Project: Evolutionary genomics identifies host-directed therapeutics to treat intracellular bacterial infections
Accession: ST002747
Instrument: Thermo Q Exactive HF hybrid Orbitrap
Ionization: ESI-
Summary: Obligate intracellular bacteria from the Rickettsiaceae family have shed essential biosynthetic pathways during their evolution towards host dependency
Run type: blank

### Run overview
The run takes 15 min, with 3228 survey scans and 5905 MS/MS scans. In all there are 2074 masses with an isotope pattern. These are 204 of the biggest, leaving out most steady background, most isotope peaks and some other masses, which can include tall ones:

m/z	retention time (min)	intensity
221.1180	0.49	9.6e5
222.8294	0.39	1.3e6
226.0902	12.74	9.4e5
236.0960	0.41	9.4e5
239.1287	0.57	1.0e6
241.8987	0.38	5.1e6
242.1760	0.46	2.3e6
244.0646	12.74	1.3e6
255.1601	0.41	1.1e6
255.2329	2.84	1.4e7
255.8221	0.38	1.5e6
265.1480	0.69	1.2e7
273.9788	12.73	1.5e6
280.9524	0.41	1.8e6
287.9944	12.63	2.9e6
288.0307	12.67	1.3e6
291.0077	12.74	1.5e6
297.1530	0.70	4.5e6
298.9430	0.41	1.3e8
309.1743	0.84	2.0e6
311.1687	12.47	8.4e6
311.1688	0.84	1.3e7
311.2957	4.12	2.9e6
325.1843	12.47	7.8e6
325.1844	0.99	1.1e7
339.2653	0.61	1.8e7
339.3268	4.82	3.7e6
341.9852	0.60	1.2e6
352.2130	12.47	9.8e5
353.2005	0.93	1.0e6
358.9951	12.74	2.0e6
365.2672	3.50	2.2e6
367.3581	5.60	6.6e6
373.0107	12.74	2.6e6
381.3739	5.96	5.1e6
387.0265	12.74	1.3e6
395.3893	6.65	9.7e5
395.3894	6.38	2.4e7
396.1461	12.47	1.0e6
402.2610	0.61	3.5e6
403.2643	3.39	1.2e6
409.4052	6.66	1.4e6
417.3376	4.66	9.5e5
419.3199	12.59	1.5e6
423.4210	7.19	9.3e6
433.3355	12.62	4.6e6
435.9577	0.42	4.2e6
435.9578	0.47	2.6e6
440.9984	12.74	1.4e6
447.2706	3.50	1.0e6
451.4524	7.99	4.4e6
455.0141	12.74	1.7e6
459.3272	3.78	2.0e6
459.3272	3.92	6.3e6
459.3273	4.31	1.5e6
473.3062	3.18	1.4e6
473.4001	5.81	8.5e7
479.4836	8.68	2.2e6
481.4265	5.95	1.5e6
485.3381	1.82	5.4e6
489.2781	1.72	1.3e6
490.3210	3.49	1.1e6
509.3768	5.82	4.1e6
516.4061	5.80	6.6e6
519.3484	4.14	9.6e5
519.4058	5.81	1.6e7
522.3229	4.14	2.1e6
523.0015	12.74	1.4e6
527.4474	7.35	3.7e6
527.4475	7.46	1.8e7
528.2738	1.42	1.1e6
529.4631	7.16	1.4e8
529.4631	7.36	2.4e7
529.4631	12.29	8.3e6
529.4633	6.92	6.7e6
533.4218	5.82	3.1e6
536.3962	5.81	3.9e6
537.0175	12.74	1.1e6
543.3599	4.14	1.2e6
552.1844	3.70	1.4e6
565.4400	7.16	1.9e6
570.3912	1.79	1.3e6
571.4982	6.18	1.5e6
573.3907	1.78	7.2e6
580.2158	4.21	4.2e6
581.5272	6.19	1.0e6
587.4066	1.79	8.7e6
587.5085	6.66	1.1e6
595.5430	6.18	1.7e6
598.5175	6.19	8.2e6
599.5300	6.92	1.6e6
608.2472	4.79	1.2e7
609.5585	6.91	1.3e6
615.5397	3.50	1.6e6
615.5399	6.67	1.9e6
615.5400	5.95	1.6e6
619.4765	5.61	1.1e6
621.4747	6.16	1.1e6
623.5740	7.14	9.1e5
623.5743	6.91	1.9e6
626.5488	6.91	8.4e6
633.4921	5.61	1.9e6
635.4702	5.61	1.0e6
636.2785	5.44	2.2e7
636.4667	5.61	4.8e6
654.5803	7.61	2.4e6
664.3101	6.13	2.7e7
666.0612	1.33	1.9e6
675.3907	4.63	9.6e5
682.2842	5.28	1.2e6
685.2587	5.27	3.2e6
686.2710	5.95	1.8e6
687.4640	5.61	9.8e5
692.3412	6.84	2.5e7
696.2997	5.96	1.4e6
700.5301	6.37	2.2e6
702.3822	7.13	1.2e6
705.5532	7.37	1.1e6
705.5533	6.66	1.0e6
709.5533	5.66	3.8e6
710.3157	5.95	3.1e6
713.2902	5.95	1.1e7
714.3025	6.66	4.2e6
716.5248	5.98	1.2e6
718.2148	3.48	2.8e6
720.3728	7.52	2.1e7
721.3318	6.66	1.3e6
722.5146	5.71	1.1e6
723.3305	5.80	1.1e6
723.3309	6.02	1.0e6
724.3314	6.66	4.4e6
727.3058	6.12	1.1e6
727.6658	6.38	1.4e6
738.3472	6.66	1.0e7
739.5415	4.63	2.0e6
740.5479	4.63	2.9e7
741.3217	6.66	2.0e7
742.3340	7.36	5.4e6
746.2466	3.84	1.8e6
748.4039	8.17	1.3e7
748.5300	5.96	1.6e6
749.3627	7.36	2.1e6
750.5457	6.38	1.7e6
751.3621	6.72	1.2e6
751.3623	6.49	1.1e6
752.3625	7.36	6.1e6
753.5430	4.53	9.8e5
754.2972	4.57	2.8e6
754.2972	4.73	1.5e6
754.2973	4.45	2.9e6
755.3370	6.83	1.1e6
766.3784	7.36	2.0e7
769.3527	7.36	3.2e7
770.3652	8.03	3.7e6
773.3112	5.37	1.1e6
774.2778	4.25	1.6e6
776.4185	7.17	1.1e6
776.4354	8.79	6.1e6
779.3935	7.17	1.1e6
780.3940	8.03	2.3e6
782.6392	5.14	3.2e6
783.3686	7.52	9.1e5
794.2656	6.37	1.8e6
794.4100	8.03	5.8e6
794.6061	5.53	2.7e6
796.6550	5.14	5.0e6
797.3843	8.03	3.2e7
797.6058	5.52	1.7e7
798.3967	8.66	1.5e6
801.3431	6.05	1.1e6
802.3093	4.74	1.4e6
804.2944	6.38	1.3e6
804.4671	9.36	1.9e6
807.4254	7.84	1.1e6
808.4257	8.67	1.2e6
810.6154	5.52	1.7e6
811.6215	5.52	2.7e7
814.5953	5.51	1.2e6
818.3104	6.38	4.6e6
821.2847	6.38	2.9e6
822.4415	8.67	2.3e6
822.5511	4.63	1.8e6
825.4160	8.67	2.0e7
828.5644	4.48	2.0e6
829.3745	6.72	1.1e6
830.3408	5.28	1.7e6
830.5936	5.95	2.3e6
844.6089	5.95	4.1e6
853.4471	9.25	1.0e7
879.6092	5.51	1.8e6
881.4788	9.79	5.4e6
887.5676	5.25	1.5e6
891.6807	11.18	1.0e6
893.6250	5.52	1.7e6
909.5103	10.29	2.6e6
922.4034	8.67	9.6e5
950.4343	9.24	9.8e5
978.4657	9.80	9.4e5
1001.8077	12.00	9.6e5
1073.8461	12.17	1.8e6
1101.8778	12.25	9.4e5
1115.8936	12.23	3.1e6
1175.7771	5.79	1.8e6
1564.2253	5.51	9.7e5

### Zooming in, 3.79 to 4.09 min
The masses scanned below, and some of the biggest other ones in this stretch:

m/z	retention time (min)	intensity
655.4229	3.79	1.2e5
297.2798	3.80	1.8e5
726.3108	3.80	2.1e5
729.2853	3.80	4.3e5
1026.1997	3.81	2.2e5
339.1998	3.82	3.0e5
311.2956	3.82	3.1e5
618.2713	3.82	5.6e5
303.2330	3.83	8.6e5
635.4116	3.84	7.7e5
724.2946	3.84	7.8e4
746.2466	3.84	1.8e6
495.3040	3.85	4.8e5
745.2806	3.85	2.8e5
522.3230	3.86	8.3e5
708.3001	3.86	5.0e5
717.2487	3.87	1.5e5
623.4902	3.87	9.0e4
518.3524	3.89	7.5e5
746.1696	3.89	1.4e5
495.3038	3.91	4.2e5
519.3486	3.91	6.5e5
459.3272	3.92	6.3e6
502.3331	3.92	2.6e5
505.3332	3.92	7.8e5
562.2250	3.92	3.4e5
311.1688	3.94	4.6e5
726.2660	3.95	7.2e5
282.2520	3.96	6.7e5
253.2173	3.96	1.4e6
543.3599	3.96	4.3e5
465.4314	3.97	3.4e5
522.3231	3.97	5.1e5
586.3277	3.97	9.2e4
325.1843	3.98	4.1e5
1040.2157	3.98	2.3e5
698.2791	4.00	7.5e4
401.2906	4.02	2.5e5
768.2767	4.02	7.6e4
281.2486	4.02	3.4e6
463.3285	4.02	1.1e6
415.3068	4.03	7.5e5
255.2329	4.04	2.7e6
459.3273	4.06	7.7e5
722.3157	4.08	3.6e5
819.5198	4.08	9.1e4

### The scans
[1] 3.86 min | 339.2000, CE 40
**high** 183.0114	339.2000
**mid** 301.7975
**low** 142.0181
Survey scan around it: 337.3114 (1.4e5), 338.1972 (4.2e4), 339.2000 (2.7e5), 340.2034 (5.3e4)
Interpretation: Ion formula probably C19H31O3S-.
Annotated peaks:
339.2000 = precursor
183.0114 = C8H7O3S-
Structure candidates for C19H32O3S [M-H]-, most likely first:
4-tridecan-3-ylbenzenesulfonic acid, CCCCCCCCCCC(CC)c1ccc(S(=O)(=O)O)cc1: 9%
4-(5-methyldodecan-3-yl)benzenesulfonic acid, CCCCCCCC(C)CC(CC)c1ccc(S(=O)(=O)O)cc1: 4%
something else: 87%

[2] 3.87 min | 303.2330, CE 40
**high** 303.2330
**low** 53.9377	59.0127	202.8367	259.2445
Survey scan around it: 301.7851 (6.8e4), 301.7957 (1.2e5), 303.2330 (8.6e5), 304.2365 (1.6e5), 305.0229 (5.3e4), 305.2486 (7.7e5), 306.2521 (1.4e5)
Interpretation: The ion is C20H31O2-. A better scan would help confirm this.

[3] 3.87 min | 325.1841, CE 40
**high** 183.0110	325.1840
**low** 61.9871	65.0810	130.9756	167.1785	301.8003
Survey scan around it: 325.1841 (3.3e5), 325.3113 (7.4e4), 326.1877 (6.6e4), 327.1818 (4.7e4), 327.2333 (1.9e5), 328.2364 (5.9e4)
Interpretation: Ion formula probably C18H29O3S-. A better scan would help confirm this.

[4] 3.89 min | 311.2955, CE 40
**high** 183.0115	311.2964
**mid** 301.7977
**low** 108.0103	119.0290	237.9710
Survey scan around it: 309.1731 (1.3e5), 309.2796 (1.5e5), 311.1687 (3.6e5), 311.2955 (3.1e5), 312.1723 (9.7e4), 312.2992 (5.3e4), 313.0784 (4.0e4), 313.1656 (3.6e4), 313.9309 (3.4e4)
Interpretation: Ion formula probably C20H39O2-. The spectrum may be mixed.

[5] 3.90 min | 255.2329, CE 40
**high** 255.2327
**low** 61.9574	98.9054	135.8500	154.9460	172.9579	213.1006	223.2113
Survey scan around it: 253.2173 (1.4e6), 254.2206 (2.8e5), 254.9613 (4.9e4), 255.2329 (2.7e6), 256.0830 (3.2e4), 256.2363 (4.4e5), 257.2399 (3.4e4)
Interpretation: Ion formula probably C16H31O2-.

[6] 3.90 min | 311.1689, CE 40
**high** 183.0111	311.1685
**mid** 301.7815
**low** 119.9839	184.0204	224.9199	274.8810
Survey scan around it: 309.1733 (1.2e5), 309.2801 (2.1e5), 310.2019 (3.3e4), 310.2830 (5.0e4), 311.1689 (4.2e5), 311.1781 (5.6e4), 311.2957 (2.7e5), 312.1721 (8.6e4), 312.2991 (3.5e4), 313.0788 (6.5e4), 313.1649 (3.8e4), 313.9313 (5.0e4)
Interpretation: The ion is C17H27O3S-. A better scan would help confirm this.

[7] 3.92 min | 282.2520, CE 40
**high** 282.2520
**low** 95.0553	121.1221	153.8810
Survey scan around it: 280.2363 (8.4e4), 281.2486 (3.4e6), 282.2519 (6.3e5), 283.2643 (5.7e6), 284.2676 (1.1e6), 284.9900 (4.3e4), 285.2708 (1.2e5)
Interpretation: Ion formula probably C18H33O2-. The selected precursor is its M+1 isotope peak.

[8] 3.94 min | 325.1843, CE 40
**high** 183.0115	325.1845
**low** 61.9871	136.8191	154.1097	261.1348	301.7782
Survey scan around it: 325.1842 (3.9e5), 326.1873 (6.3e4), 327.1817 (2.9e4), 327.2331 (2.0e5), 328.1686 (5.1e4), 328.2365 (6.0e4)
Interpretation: Ion formula probably C18H29O3S-.
Annotated peaks:
325.1845 = precursor
183.0115 = C8H7O3S-

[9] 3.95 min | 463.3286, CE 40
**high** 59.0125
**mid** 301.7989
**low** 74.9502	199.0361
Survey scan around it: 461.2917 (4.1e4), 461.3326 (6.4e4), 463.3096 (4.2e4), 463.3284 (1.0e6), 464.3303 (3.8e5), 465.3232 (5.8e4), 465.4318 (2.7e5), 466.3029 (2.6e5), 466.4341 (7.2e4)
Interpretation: Ion formula probably C24H47O8-. A better scan would help confirm this.

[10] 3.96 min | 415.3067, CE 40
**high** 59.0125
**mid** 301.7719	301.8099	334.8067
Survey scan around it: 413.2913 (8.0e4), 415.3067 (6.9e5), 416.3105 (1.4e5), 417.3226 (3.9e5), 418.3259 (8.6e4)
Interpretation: Ion formula probably C23H43O6-. A better scan would help confirm this.

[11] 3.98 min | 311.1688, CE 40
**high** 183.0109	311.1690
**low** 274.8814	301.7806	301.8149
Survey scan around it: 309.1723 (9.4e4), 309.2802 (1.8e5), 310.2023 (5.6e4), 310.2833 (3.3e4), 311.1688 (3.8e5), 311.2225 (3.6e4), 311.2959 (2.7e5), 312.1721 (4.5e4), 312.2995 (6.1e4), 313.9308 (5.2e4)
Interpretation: The ion is C17H27O3S-. A better scan would help confirm this.

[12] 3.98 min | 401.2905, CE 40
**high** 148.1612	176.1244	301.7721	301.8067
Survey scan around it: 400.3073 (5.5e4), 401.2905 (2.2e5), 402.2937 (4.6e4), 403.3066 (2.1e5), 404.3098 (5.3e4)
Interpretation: Ion formula probably C22H41O6-. Some main peaks are unassigned, so the spectrum may be mixed.

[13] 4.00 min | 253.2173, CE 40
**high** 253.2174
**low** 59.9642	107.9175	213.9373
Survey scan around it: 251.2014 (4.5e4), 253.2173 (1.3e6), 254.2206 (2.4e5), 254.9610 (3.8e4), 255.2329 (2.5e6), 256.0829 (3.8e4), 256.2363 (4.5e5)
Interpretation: Ion formula probably C16H29O2-.

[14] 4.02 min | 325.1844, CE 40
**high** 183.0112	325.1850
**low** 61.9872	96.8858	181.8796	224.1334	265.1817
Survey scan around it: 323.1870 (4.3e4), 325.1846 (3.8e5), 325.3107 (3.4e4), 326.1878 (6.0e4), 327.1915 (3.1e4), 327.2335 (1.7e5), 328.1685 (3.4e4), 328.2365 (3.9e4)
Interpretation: The ion is C18H29O3S-. A better scan would help confirm this.
Annotated peaks:
325.1850 = precursor
265.1817 = C16H25O3- (loss of C2H4S)
183.0112 = C8H7O3S-

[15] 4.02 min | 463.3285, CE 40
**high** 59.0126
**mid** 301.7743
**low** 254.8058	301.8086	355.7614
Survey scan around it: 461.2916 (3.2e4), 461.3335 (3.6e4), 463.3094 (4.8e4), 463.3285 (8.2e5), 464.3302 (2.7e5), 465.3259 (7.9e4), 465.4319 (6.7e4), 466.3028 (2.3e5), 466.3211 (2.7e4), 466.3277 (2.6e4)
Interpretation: Ion formula probably C24H47O8-. A better scan would help confirm this.

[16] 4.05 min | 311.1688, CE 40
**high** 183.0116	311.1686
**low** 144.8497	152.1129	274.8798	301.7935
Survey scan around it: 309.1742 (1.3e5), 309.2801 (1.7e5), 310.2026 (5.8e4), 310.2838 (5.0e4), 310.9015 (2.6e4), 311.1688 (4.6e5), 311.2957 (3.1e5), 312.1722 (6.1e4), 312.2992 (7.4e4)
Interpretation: Likely formula C17H28O3S ([M-H]-, ion C17H27O3S-).
Annotated peaks:
311.1686 = precursor
183.0116 = C8H7O3S-
Structure candidates for C17H28O3S [M-H]-, most likely first:
C11-LAS, CCCCCCC(CCCC)c1ccc(S(=O)(=O)O)cc1: 18%
4-undecan-3-ylbenzenesulfonic acid, CCCCCCCCC(CC)c1ccc(S(=O)(=O)O)cc1: 8%
4-undecylbenzenesulfonic acid, CCCCCCCCCCCc1ccc(S(=O)(=O)O)cc1: 4%
something else: 70%

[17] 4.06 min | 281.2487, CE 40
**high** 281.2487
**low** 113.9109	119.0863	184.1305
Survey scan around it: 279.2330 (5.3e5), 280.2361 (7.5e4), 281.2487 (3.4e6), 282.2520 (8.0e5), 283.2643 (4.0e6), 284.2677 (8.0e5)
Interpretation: Ion formula probably C18H33O2-.

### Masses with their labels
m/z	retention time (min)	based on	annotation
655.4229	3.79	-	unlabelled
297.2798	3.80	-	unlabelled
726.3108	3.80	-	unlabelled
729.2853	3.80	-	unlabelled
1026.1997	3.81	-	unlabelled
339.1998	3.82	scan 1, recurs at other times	tentatively C19H31O3S- (perhaps background, or a peak's tail)
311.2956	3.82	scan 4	tentatively C20H39O2- (the spectrum may be mixed)
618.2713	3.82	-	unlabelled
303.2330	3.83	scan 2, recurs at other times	probably C20H31O2- (perhaps background, or a peak's tail)
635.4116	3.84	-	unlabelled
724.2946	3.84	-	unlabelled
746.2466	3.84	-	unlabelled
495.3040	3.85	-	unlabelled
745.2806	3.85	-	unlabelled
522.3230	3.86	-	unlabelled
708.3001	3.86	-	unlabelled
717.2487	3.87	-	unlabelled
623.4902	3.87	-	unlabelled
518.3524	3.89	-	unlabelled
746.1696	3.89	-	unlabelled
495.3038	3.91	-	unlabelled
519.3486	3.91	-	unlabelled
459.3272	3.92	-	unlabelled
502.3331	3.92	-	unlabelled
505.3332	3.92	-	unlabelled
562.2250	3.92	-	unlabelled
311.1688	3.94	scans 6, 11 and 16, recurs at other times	probably C17H28O3S [M-H]- (perhaps background, or a peak's tail)
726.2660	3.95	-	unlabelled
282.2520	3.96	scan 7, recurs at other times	perhaps an isotope peak of C18H33O2- (perhaps background, or a peak's tail)
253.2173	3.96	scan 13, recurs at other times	tentatively C16H29O2- (perhaps background, or a peak's tail)
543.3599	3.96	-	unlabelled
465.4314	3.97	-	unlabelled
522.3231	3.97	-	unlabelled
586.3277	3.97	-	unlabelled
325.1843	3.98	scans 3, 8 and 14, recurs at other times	tentatively C18H29O3S- (perhaps background, or a peak's tail)
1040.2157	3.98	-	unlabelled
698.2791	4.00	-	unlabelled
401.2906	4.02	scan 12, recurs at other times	tentatively C22H41O6- (the spectrum may be mixed) (perhaps background, or a peak's tail)
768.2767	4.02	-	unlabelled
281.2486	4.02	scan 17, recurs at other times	tentatively C18H33O2- (perhaps background, or a peak's tail)
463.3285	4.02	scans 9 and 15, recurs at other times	tentatively C24H47O8- (perhaps background, or a peak's tail)
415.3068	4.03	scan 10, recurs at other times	tentatively C23H43O6- (perhaps background, or a peak's tail)
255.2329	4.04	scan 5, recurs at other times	tentatively C16H31O2- (perhaps background, or a peak's tail)
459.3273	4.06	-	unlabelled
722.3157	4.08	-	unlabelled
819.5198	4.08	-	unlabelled